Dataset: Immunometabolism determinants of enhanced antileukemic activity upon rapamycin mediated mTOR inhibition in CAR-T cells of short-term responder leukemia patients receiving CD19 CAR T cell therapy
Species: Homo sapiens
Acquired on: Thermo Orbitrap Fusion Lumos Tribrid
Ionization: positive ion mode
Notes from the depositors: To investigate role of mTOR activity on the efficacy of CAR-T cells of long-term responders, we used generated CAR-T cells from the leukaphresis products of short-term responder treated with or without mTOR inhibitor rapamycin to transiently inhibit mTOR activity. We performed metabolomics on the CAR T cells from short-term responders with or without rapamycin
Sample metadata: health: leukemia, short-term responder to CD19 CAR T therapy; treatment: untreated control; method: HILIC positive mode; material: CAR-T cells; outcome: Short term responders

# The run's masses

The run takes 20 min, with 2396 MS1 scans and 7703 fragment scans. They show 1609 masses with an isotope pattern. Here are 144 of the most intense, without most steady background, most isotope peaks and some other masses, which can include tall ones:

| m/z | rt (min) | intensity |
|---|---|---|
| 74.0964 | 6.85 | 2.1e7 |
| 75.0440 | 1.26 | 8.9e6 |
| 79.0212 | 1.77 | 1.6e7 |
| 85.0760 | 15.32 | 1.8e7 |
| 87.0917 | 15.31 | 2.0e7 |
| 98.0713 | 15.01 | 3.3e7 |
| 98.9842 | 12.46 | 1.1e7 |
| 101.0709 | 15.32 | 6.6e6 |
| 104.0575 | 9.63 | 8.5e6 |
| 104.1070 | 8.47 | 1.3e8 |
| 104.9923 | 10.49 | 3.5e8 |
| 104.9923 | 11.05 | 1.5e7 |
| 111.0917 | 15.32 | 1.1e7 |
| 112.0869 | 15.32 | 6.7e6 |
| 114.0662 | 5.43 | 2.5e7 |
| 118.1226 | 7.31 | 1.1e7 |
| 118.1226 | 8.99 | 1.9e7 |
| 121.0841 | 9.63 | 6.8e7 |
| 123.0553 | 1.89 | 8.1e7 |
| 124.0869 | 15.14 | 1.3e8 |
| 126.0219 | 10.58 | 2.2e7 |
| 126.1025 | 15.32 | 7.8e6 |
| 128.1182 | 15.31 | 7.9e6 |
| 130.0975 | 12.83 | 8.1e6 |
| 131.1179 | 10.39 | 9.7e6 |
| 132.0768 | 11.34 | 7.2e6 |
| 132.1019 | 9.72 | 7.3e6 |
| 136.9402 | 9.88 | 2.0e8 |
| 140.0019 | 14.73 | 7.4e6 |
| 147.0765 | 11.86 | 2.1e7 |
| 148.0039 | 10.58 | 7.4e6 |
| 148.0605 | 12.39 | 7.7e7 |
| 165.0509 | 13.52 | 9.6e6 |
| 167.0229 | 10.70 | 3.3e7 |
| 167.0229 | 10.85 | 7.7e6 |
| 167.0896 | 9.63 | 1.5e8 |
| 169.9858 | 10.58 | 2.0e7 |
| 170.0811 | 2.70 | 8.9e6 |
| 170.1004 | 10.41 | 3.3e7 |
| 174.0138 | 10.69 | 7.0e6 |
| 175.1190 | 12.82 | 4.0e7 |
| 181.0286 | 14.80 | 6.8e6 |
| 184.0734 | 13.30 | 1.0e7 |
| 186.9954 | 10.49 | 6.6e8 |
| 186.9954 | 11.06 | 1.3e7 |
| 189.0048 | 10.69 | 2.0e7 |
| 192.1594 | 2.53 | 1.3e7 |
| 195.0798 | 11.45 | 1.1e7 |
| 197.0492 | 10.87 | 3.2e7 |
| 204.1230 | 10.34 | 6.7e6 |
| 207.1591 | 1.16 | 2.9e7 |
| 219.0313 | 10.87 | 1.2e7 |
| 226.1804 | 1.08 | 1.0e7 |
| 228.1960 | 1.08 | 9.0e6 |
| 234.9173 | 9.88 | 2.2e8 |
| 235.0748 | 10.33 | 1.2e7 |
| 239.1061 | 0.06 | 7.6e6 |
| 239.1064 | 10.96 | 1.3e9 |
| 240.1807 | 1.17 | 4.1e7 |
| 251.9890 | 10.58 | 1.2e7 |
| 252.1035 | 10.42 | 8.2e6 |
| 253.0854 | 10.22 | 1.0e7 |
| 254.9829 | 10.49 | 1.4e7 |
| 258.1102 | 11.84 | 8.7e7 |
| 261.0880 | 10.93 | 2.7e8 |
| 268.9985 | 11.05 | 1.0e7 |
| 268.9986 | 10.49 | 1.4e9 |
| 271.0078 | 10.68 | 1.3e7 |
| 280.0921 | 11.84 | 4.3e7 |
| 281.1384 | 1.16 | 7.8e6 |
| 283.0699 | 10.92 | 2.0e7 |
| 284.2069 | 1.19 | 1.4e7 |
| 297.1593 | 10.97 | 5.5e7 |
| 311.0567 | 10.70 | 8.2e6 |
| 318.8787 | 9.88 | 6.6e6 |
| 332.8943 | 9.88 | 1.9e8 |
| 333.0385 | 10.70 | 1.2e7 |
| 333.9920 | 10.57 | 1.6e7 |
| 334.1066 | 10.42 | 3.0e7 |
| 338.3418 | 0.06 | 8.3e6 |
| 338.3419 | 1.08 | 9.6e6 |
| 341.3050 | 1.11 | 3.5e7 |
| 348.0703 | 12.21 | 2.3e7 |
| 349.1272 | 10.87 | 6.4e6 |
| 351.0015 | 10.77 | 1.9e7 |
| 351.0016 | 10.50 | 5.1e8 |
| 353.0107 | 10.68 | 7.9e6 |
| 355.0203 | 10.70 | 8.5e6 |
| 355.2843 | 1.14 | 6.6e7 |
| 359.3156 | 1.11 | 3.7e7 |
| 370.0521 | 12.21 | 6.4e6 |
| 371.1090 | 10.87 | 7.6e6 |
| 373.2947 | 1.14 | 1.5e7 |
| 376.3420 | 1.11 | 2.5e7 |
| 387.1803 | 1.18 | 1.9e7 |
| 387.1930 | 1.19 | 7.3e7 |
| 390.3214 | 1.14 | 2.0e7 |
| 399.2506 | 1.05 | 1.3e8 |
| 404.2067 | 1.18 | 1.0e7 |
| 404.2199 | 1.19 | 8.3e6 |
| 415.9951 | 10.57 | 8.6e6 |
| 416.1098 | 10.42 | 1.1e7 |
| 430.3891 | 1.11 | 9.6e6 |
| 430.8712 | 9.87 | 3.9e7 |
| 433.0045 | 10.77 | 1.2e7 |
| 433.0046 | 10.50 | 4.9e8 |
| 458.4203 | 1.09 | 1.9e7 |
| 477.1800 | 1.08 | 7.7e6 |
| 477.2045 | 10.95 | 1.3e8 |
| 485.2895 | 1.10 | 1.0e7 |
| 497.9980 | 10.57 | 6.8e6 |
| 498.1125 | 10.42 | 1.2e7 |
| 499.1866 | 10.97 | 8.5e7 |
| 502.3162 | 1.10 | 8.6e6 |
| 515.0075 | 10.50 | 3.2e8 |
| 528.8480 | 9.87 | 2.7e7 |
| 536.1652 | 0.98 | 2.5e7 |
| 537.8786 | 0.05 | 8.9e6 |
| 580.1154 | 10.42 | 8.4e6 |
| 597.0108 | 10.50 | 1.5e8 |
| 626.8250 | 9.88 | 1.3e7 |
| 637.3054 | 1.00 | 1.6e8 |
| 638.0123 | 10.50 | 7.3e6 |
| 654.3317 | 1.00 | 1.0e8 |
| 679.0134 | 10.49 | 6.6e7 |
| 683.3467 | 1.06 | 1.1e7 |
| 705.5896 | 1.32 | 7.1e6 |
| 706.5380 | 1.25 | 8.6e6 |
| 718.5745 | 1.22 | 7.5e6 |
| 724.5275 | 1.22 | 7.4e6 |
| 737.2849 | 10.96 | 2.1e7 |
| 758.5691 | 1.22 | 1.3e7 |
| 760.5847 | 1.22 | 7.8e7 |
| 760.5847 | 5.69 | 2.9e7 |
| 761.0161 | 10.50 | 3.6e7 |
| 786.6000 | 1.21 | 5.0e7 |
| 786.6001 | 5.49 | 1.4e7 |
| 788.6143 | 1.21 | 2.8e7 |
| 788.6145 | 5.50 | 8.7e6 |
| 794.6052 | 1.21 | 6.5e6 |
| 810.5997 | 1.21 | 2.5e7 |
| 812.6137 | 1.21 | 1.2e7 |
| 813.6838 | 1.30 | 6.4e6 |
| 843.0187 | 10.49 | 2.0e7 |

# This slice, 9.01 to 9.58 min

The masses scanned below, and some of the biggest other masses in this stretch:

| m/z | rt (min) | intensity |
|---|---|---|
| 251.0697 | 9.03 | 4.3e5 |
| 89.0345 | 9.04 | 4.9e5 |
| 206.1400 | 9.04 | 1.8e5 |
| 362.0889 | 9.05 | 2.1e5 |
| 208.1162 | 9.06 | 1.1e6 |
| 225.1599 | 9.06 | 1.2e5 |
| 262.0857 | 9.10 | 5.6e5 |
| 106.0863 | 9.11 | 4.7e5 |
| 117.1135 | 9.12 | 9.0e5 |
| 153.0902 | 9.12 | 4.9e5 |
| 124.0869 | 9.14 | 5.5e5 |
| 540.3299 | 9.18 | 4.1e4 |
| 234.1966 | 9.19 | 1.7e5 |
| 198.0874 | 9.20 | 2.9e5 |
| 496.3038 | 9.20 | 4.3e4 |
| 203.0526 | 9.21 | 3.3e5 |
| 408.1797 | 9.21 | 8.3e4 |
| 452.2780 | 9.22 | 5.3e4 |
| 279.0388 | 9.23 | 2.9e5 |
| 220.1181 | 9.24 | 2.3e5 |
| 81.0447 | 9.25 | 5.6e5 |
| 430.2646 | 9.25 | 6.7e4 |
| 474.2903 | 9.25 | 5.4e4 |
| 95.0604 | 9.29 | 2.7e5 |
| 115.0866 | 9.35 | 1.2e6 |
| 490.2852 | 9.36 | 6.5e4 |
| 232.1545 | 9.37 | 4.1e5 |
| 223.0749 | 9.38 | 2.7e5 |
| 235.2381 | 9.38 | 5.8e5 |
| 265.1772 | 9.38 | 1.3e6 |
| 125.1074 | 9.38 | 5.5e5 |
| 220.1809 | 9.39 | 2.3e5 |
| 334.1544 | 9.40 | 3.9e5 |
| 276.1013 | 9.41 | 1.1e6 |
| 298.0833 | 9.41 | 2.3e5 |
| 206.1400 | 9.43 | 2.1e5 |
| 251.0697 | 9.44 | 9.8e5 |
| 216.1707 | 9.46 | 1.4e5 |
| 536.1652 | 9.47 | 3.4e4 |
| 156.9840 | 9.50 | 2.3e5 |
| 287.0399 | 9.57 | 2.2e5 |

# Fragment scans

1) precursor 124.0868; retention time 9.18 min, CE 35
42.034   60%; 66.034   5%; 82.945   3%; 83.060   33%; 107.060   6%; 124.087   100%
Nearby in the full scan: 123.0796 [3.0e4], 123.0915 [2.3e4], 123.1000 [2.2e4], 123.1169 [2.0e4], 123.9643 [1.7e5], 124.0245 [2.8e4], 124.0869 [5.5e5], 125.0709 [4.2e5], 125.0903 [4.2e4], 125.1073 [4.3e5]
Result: Composition C6H10N3+; not identified further.
Peaks: m/z 42.034 C2H4N+ loss of C4H6N2; m/z 66.034 C4H4N+ loss of C2H6N2; m/z 83.060 C4H7N2+ loss of C2H3N; m/z 107.060 C6H7N2+ loss of NH3; m/z 124.087 C6H10N3+ precursor

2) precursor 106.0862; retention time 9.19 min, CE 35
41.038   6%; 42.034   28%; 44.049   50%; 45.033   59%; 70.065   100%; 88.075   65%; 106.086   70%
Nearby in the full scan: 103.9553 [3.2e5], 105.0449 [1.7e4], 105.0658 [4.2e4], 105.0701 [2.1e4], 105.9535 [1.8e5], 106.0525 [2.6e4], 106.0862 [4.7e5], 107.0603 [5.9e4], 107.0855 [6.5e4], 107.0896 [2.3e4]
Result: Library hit: Diethanolamine; C4H11NO2; [M+H]+; OCCNCCO. A positional isomer or stereoisomer could give the same spectrum.
Peaks: m/z 41.038 C3H5+; m/z 42.034 C2H4N+; m/z 44.049 C2H6N+ loss of C2H6O2; m/z 45.033 C2H5O+ loss of C2H7NO; m/z 70.065 C4H8N+ loss of 2 H2O; m/z 88.075 C4H10NO+ loss of H2O; m/z 106.086 C4H12NO2+ precursor

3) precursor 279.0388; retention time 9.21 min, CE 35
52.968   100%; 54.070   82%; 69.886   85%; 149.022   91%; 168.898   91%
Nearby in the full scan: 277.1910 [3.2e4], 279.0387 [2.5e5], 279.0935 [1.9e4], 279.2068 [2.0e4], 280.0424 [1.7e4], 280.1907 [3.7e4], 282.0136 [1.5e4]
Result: Reads as inorganic or metal-containing ion.

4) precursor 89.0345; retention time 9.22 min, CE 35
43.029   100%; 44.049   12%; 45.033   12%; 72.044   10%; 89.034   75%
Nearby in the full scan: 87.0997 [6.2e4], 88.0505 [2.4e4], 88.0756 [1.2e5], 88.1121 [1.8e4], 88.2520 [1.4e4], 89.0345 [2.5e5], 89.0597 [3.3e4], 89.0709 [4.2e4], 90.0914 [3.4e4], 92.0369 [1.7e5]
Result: Ion C2H5N2O2+, likely [M+H]+ of C2H4N2O2; structure open.

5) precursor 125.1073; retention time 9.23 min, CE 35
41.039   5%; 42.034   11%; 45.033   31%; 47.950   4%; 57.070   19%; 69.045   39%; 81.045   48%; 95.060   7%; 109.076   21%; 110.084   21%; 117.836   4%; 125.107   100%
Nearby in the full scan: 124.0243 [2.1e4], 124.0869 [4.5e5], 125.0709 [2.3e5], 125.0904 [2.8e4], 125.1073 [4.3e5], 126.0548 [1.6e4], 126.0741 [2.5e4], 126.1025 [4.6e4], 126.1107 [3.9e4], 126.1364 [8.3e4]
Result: Composition C7H13N2+; not identified further.
Peaks: m/z 41.039 C3H5+ loss of C4H8N2; m/z 42.034 C2H4N+ loss of C5H9N; m/z 57.070 C4H9+ loss of C3H4N2; m/z 69.045 C3H5N2+ loss of C4H8; m/z 81.045 C4H5N2+ loss of C3H8; m/z 95.060 C5H7N2+ loss of C2H6; m/z 109.076 C6H9N2+ loss of CH4; m/z 125.107 C7H13N2+ precursor

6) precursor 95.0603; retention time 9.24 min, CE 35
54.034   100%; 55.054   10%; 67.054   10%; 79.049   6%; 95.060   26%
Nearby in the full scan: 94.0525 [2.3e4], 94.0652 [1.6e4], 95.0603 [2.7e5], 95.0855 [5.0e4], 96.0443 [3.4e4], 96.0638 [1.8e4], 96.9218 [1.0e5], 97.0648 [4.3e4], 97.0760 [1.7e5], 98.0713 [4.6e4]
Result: Composition C5H7N2+; not identified further.
Peaks: m/z 54.034 C3H4N+ loss of C2H3N; m/z 55.054 C4H7+ loss of CN2; m/z 95.060 C5H7N2+ precursor

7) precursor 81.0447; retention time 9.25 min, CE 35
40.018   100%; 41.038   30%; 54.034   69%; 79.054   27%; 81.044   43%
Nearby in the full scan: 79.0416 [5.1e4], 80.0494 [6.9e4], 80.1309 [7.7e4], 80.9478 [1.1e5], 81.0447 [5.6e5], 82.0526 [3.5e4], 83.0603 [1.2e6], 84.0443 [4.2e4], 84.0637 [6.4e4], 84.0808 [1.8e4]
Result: Composition C4H5N2+; not identified further.
Peaks: m/z 40.018 C2H2N+ loss of C2H3N; m/z 41.038 C3H5+ loss of CN2; m/z 54.034 C3H4N+ loss of HCN; m/z 81.044 C4H5N2+ precursor

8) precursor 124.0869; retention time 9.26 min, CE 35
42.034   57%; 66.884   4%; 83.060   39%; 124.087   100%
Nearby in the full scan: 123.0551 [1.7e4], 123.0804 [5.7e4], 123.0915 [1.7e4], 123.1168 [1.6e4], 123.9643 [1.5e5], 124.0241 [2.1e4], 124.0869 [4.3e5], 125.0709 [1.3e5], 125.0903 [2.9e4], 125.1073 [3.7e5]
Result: Composition C6H10N3+; not identified further.
Peaks: m/z 42.034 C2H4N+ loss of C4H6N2; m/z 83.060 C4H7N2+ loss of C2H3N; m/z 124.087 C6H10N3+ precursor

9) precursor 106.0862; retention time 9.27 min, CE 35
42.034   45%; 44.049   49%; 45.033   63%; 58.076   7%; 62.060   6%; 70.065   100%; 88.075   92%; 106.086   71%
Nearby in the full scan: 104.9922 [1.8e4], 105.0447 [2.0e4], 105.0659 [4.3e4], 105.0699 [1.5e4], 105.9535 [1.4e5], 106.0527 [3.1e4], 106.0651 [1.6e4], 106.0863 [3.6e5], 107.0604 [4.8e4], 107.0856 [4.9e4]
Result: [M+H]+, C4H11NO2, OCCNCCO, Diethanolamine [level 2].
Peaks: m/z 42.034 C2H4N+; m/z 44.049 C2H6N+ loss of C2H6O2; m/z 45.033 C2H5O+ loss of C2H7NO; m/z 62.060 C2H8NO+ loss of C2H4O; m/z 70.065 C4H8N+ loss of 2 H2O; m/z 88.075 C4H10NO+ loss of H2O; m/z 106.086 C4H12NO2+ precursor

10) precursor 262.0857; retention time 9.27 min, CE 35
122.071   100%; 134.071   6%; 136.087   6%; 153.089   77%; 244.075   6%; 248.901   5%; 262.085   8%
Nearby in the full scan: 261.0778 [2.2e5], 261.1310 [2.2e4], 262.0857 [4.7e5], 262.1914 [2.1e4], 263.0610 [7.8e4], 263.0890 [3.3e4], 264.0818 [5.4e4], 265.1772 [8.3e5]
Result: Ion C9H16N3O4S+; neutral C9H15N3O4S, RDBE 4; structure open.
Peaks: m/z 122.071 C6H8N3+; m/z 134.071 C7H8N3+; m/z 136.087 C7H10N3+; m/z 153.089 C7H11N3O+•; m/z 244.075 C9H14N3O3S+ loss of H2O; m/z 262.085 C9H16N3O4S+ precursor

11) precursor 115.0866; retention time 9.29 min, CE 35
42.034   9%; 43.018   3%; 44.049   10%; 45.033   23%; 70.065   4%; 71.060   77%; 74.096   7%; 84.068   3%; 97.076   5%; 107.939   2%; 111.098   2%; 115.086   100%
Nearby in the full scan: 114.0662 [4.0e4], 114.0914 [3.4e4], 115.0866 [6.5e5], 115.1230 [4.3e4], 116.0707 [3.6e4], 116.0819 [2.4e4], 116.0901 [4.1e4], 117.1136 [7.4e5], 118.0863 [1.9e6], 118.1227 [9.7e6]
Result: Composition C5H11N2O+; not identified further.
Structure candidates for C5H11N2O [M+H]+, most likely first: 2-(4,5-dihydro-1H-imidazol-3-ium-3-yl)ethanol, OCC[N+]1=CNCC1 (0.50); not listed (0.50)
Peaks: m/z 42.034 C2H4N+ loss of C3H7NO; m/z 44.049 C2H6N+ loss of C3H5NO; m/z 45.033 C2H5O+ loss of C3H6N2; m/z 70.065 C4H8N+ loss of CH3NO; m/z 71.060 C3H7N2+ loss of C2H4O; m/z 97.076 C5H9N2+ loss of H2O; m/z 115.086 C5H11N2O+ precursor

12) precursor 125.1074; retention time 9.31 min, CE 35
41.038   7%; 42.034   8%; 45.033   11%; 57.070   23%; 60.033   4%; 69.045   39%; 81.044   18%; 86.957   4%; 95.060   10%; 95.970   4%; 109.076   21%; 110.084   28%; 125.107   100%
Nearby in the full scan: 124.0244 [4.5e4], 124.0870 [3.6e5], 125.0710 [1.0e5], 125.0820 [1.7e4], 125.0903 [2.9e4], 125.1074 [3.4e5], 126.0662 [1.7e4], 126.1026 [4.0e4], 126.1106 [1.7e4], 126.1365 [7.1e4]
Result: Composition C7H13N2+; not identified further.
Peaks: m/z 41.038 C3H5+ loss of C4H8N2; m/z 42.034 C2H4N+ loss of C5H9N; m/z 57.070 C4H9+ loss of C3H4N2; m/z 69.045 C3H5N2+ loss of C4H8; m/z 81.044 C4H5N2+ loss of C3H8; m/z 95.060 C5H7N2+ loss of C2H6; m/z 109.076 C6H9N2+ loss of CH4; m/z 125.107 C7H13N2+ precursor

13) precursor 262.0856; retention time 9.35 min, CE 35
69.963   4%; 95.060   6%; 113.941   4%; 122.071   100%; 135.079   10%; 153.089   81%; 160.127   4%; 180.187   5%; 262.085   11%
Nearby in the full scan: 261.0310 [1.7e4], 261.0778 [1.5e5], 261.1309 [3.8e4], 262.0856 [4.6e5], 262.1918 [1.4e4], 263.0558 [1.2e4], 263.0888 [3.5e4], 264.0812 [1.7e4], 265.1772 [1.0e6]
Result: Precursor ion composition C9H16N3O4S+; no structure assigned.
Peaks: m/z 95.060 C5H7N2+; m/z 122.071 C6H8N3+; m/z 153.089 C7H11N3O+•; m/z 262.085 C9H16N3O4S+ precursor

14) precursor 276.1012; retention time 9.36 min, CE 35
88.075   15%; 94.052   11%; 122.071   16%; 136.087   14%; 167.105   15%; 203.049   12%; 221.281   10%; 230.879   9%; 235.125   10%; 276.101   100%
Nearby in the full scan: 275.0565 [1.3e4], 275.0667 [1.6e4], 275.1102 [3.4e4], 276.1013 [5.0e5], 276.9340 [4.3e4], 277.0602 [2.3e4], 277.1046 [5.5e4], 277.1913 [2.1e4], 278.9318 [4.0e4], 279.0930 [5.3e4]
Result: Level 4: C10H18N3O4S+.
Peaks: m/z 88.075 C4H10NO+; m/z 94.052 C5H6N2+•; m/z 122.071 C6H8N3+; m/z 136.087 C7H10N3+; m/z 167.105 C8H13N3O+•; m/z 203.049 C7H11N2O3S+ loss of C3H7NO; m/z 276.101 C10H18N3O4S+ precursor

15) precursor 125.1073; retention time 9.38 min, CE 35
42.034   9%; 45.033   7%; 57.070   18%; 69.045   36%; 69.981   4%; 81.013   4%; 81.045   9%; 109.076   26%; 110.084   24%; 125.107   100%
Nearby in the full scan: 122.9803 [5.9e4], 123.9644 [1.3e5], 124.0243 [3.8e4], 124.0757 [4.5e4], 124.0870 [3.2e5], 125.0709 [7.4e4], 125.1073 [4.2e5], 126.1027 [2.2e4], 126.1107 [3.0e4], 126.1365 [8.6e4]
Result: Composition C7H13N2+; not identified further. Class: Azoles.
Peaks: m/z 42.034 C2H4N+ loss of C5H9N; m/z 57.070 C4H9+ loss of C3H4N2; m/z 69.045 C3H5N2+ loss of C4H8; m/z 81.045 C4H5N2+ loss of C3H8; m/z 109.076 C6H9N2+ loss of CH4; m/z 125.107 C7H13N2+ precursor

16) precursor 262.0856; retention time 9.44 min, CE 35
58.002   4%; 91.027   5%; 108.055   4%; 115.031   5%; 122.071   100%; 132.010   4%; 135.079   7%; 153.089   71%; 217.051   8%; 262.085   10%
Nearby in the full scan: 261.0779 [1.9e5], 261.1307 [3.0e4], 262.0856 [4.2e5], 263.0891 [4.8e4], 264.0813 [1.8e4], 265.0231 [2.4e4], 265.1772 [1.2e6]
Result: Ion C9H16N3O4S+; neutral C9H15N3O4S, RDBE 4; structure open.
Peaks: m/z 122.071 C6H8N3+; m/z 153.089 C7H11N3O+•; m/z 262.085 C9H16N3O4S+ precursor

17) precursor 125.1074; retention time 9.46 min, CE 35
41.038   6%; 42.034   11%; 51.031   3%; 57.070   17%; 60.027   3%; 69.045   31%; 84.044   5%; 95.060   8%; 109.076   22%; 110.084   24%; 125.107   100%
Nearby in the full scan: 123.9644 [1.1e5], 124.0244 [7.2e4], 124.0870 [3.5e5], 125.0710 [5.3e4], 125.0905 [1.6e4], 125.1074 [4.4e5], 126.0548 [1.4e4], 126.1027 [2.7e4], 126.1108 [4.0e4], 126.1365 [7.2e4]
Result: Composition C7H13N2+; not identified further.
Peaks: m/z 41.038 C3H5+ loss of C4H8N2; m/z 42.034 C2H4N+ loss of C5H9N; m/z 57.070 C4H9+ loss of C3H4N2; m/z 69.045 C3H5N2+ loss of C4H8; m/z 95.060 C5H7N2+ loss of C2H6; m/z 109.076 C6H9N2+ loss of CH4; m/z 125.107 C7H13N2+ precursor

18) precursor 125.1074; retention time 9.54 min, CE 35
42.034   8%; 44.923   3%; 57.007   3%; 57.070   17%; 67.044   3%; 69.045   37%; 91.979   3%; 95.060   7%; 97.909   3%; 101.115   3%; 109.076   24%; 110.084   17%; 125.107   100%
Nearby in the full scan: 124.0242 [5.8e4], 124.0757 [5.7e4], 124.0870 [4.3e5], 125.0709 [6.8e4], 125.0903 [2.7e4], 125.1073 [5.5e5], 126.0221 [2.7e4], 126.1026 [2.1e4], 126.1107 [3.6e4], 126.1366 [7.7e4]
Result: Composition C7H13N2+; not identified further.
Peaks: m/z 42.034 C2H4N+ loss of C5H9N; m/z 57.070 C4H9+ loss of C3H4N2; m/z 69.045 C3H5N2+ loss of C4H8; m/z 95.060 C5H7N2+ loss of C2H6; m/z 109.076 C6H9N2+ loss of CH4; m/z 125.107 C7H13N2+ precursor

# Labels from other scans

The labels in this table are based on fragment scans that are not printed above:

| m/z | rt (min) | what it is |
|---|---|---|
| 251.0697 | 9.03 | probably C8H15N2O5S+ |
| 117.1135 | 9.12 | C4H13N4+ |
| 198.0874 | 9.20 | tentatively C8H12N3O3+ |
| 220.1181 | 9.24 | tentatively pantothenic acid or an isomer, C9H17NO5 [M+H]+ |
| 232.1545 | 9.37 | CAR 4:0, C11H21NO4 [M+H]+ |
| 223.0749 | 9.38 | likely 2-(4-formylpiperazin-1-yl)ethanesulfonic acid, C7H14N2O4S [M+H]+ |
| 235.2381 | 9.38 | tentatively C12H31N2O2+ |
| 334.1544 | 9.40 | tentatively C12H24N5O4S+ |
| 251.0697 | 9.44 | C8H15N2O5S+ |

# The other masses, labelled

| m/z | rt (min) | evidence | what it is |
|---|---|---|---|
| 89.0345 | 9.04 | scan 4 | probably C2H4N2O2 [M+H]+ |
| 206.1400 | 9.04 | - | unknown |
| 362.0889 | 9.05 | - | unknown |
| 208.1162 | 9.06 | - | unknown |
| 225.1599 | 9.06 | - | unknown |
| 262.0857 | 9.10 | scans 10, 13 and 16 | C9H16N3O4S+ |
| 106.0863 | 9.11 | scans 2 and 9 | putatively Diethanolamine, C4H11NO2 [M+H]+, usually a lab contaminant |
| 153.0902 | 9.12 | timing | probably an in-source fragment of the molecule that gives 262.0857 (C9H16N3O4S+) |
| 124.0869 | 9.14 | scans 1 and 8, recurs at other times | C6H10N3+ (perhaps background, or a peak's tail) |
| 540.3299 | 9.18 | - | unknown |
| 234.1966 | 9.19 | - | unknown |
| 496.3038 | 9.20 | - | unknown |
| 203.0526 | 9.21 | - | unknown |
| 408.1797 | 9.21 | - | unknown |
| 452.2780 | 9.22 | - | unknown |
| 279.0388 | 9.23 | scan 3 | probably an inorganic or metal-containing ion |
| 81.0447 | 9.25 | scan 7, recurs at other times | C4H5N2+ (perhaps background, or a peak's tail) |
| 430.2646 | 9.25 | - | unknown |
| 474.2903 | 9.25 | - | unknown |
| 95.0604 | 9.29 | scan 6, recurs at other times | C5H7N2+ (perhaps background, or a peak's tail) |
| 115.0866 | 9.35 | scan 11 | C5H11N2O+ |
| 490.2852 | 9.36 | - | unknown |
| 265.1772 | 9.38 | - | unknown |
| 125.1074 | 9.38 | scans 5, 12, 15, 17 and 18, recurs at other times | C7H13N2+ (perhaps background, or a peak's tail) |
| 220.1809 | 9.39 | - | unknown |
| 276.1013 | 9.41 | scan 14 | C10H18N3O4S+ |
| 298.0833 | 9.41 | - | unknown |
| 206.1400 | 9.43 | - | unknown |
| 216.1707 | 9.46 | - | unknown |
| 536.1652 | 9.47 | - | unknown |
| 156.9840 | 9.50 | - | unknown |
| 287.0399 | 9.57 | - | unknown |